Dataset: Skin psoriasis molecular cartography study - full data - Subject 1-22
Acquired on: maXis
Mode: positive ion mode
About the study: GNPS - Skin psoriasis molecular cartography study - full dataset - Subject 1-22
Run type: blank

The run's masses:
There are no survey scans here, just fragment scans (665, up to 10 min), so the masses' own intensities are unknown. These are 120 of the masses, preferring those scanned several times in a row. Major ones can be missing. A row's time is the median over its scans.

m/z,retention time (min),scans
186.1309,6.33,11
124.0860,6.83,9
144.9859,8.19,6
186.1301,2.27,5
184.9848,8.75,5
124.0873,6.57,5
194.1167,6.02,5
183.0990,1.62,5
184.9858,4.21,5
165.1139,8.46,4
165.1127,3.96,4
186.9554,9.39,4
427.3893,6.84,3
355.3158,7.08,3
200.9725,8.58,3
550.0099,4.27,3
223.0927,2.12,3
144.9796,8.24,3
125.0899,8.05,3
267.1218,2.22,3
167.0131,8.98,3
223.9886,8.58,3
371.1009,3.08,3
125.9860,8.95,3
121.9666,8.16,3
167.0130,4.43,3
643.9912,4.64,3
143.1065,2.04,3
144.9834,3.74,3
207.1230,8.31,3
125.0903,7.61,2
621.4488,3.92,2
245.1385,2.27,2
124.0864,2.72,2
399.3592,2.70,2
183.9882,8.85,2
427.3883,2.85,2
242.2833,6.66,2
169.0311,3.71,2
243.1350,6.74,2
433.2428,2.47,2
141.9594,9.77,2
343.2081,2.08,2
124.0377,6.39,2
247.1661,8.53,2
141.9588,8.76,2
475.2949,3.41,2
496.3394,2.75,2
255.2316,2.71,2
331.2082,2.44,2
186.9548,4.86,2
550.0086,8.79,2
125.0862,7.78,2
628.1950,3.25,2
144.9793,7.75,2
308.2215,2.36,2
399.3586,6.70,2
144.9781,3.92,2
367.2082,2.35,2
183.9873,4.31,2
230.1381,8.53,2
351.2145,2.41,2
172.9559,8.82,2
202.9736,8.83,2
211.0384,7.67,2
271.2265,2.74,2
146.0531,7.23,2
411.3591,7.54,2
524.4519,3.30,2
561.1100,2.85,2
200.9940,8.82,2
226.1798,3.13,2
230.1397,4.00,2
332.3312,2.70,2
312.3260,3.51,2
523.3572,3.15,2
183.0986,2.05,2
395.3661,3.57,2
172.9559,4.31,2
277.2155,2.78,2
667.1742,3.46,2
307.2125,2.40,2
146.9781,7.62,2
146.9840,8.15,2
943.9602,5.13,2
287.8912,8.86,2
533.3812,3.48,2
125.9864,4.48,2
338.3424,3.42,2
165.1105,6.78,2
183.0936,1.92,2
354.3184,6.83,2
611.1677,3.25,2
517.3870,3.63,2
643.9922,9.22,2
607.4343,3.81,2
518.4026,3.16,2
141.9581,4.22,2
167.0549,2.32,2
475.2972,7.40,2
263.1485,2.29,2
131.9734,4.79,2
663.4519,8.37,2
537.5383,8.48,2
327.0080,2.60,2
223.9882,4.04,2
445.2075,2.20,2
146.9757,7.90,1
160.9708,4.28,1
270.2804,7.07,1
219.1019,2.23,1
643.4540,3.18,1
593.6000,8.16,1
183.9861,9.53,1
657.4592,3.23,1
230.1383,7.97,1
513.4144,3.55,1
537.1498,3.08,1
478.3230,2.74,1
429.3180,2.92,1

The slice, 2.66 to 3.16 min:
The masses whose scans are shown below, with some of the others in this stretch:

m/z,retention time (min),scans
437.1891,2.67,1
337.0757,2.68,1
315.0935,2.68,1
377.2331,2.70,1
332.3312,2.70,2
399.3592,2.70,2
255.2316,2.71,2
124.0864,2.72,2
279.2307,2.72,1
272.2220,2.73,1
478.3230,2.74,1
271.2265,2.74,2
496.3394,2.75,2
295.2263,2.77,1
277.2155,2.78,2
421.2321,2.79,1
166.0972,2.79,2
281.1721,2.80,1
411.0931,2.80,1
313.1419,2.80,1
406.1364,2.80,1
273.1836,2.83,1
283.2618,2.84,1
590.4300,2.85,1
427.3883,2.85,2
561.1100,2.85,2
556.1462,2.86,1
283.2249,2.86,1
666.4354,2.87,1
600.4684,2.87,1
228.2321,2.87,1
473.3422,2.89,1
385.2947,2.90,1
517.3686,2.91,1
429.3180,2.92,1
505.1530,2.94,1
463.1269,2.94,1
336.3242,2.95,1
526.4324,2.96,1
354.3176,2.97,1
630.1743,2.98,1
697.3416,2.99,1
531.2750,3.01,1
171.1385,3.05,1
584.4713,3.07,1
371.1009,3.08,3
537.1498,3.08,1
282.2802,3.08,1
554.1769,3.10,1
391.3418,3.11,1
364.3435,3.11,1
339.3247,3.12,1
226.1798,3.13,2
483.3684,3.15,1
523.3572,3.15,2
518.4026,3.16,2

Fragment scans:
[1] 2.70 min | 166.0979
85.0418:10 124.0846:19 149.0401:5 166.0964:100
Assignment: Ion formula probably C8H12N3O+. This scan alone may not settle the call.

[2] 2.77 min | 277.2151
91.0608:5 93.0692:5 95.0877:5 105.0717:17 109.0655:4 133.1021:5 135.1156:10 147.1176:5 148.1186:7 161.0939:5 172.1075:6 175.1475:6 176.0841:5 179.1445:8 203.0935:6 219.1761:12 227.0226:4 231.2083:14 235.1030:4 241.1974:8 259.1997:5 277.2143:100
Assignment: Ion formula C18H29O2+; adduct and structure open.

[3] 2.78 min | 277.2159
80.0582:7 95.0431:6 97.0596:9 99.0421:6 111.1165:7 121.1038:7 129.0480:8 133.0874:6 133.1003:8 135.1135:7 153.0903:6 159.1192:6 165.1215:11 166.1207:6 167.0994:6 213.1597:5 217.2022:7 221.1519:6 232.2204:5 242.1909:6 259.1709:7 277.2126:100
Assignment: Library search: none. No confident formula. Precursor loses C4H8 to 221.1519. By mass alone: 111.1165 C8H15+.

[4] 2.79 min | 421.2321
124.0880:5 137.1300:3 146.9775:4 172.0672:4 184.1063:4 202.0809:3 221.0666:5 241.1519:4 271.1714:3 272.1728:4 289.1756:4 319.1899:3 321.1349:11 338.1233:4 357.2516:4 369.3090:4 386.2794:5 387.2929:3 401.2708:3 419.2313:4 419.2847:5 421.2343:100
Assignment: Ion formula probably C18H39NaO7P+. This scan alone may not settle the call.

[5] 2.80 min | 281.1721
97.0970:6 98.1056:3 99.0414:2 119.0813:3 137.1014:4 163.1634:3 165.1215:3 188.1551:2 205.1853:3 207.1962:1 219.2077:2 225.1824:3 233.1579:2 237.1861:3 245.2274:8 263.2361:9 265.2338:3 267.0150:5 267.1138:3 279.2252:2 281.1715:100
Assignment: Ion formula C14H26NaO4+; adduct and structure open. This ion alone may not settle the call.

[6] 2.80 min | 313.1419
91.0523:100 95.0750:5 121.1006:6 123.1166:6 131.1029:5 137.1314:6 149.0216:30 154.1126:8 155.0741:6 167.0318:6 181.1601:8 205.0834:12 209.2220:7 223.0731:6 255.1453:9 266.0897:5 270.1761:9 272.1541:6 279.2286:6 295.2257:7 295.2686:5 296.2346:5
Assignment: Ion formula probably C19H21O4+. Much of the strong signal is not assigned to this ion.

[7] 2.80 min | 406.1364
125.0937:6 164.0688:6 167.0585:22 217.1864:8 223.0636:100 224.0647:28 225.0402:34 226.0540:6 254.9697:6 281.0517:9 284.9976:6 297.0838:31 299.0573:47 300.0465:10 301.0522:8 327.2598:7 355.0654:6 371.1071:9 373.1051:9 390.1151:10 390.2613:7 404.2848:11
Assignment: Ion formula probably C22H20N3O5+. This scan alone may not settle the call. (p = 0.73).
Peaks:
- 167.0585 C8H9NO3+•
- 223.0636 C14H9NO2+•
- 225.0402 C13H7NO3+•

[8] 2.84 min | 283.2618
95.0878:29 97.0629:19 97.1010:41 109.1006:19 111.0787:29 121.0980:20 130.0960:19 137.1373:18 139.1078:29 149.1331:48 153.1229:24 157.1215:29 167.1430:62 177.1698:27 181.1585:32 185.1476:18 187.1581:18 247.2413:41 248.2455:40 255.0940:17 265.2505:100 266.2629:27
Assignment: Ion formula C18H35O2+; adduct and structure open.

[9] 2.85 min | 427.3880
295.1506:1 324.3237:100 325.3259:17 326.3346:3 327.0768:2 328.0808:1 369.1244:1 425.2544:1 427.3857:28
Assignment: [M+H]+ of C25H50N2O3; a weak lead is carboxymethyl-dimethyl-[3-(octadecanoylamino)propyl]azanium, CCCCCCCCCCCCCCCCCC(=O)NCCC[N+](C)(C)CC(=O)[O-] or something close to it. (p = 0.69).
Peaks:
- 324.3237 C21H42NO+ (C4H9NO2 lost)
- 427.3857 C25H51N2O3+ (precursor)

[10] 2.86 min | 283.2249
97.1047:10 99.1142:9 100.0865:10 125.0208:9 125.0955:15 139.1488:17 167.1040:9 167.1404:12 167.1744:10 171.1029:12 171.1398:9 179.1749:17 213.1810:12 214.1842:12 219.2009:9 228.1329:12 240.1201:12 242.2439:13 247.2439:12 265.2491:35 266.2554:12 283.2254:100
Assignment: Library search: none. No confident formula.

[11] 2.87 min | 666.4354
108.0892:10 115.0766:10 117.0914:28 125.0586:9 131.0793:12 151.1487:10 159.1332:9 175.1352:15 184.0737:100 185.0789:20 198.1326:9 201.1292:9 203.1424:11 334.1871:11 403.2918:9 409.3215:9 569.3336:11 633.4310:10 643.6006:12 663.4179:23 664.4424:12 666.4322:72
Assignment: Ion formula probably C33H65NO10P+. (p = 0.57).
Peaks:
- 117.0914 C6H13O2+
- 125.0586 C7H9O2+
- 151.1487 C11H19+
- 175.1352 C12H17N+•
- 184.0737 C5H15NO4P+
- 203.1424 C14H19O+
- 334.1871 C15H28NO7+
- 666.4322 C33H65NO10P+ (precursor)

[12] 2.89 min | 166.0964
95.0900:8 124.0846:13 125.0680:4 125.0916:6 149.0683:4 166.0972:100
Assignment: Ion formula probably C8H12N3O+. This scan alone may not settle the call.

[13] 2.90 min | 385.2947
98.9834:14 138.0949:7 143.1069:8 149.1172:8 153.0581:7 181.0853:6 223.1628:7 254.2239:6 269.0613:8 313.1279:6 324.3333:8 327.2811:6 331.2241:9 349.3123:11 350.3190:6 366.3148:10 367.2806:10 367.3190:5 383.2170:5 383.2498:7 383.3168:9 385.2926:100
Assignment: Ion formula probably C20H42NaO5+. This ion alone may not settle the call.

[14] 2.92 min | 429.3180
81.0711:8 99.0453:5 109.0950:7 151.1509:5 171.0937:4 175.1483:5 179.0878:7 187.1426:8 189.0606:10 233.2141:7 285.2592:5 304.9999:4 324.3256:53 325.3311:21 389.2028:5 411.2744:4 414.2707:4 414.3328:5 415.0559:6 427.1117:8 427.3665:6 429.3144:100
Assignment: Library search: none. No confident formula. By mass alone: 81.0711 C6H9+.

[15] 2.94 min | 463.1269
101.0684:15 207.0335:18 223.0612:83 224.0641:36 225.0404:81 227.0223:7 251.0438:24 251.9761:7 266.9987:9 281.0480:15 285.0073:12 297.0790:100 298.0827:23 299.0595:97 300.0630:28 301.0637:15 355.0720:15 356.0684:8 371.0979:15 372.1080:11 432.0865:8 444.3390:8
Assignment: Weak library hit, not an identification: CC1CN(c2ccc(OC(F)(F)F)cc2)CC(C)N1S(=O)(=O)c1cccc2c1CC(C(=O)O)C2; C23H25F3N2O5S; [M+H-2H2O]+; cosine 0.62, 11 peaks. No confident formula.

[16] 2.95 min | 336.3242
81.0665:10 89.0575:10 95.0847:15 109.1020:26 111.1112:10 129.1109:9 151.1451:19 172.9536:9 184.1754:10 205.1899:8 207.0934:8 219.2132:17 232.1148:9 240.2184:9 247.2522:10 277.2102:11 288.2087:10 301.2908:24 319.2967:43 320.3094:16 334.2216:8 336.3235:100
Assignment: Ion formula probably C22H42NO+. This scan alone may not settle the call.

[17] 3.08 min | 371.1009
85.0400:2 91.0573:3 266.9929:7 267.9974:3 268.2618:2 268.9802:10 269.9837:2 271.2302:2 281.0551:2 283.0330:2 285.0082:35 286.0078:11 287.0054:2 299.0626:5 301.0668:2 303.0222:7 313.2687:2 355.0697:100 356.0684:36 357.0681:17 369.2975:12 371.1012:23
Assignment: Reads as siloxane background ion. (p = 0.95)

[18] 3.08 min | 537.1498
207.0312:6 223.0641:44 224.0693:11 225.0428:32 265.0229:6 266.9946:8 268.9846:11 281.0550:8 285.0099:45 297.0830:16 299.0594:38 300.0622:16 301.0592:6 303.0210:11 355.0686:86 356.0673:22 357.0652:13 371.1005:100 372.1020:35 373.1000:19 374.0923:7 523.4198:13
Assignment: Reads as siloxane background ion. (p = 0.95)

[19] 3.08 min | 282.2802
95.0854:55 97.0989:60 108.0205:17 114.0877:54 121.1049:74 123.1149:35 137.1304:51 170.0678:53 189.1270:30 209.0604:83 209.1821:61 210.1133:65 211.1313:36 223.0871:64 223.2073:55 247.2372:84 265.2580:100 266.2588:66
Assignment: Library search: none. No confident formula. Precursor loses C3H9N to 223.2073. By mass alone: 95.0854 C7H11+.

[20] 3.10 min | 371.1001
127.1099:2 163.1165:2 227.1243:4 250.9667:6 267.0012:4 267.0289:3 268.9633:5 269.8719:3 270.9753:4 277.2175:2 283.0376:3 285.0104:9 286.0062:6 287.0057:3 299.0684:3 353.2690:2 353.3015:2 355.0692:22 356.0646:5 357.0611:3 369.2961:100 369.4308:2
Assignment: Reads as siloxane background ion. This scan alone may not settle the call. (p = 0.93)

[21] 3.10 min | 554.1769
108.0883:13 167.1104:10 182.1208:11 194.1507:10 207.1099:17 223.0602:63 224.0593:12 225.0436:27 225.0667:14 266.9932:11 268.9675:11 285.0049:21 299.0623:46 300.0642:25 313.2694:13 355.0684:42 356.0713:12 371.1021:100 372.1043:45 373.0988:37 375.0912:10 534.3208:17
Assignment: Reads as siloxane background ion. This scan alone may not settle the call. (p = 0.93)

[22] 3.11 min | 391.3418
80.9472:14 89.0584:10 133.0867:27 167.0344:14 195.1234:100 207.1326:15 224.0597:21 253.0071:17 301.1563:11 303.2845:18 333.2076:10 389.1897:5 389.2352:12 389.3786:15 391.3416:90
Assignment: Ion formula probably C22H47O5+. (p = 0.53).
Possible structures for C22H46O5 [M+H]+ (probability):
- 0.45 2-[2-[2-(2-tetradecoxyethoxy)ethoxy]ethoxy]ethanol, CCCCCCCCCCCCCCOCCOCCOCCOCCO
- 0.55 none of these
Peaks:
- 195.1234 C8H19O5+ (C14H28 lost)
- 391.3416 C22H47O5+ (precursor)

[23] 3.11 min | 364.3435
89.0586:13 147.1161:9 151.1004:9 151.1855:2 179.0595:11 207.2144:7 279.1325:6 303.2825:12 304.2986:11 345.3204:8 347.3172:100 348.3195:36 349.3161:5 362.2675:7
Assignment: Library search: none. No confident formula. Precursor loses NH3 to 347.3172. By mass alone: 89.0586 C4H9O2+.

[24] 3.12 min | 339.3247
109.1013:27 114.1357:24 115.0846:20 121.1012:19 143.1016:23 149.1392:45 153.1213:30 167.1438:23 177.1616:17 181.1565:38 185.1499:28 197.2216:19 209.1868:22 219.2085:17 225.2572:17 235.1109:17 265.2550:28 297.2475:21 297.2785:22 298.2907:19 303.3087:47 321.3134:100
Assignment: A weak lead: FA 22:1, C22H42O2, [M+H]+. Much of the strong signal is not assigned to this ion.

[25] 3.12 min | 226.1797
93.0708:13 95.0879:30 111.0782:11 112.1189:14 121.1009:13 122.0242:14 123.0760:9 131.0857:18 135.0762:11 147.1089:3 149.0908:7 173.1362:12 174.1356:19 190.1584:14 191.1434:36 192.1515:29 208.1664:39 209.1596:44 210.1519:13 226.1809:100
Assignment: Likely formula C13H23NO2 ([M+H]+, ion C13H24NO2+).

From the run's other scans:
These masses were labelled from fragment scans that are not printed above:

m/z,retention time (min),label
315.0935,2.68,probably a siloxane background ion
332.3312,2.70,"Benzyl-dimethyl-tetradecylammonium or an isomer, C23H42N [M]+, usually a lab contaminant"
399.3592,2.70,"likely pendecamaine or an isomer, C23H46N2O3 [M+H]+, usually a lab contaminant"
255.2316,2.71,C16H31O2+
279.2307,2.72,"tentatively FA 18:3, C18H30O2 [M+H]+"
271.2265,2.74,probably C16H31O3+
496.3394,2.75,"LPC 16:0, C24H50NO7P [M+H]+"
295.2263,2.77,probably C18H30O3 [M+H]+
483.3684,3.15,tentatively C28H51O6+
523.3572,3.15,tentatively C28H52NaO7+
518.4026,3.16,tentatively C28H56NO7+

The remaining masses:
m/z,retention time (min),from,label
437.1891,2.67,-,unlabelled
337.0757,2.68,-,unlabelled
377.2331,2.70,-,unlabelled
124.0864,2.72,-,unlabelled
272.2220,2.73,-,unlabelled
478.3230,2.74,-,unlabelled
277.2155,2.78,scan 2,probably C18H29O2+
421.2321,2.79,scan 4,tentatively C18H39NaO7P+
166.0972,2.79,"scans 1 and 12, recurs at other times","tentatively C8H12N3O+ (perhaps background, or a peak's tail)"
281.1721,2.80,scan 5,probably C14H26NaO4+
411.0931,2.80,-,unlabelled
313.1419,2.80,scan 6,tentatively C19H21O4+ (the spectrum may be mixed)
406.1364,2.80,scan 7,tentatively C22H20N3O5+
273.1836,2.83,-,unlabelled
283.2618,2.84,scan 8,probably C18H35O2+
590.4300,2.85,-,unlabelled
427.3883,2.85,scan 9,"tentatively carboxymethyl-dimethyl-[3-(octadecanoylamino)propyl]azanium or an isomer, C25H50N2O3 [M+H]+, usually a lab contaminant"
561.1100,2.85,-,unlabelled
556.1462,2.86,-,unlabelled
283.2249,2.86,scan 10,unlabelled
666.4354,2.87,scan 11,tentatively C33H65NO10P+
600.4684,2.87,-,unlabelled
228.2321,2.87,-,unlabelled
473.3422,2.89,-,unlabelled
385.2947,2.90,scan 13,tentatively C20H42NaO5+
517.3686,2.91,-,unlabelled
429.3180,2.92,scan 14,unlabelled
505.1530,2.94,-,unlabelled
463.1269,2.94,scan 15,unlabelled
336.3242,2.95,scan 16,tentatively C22H42NO+
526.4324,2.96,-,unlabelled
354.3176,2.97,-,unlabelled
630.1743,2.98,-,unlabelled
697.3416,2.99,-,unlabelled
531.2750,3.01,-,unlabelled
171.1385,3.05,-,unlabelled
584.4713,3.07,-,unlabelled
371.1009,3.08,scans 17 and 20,probably a siloxane background ion
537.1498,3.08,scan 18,probably a siloxane background ion
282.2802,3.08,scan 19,unlabelled
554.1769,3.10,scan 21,probably a siloxane background ion
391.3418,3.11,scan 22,tentatively C22H47O5+
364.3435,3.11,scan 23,unlabelled
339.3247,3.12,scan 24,"tentatively FA 22:1, C22H42O2 [M+H]+ (the spectrum may be mixed)"
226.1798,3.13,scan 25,probably C13H23NO2 [M+H]+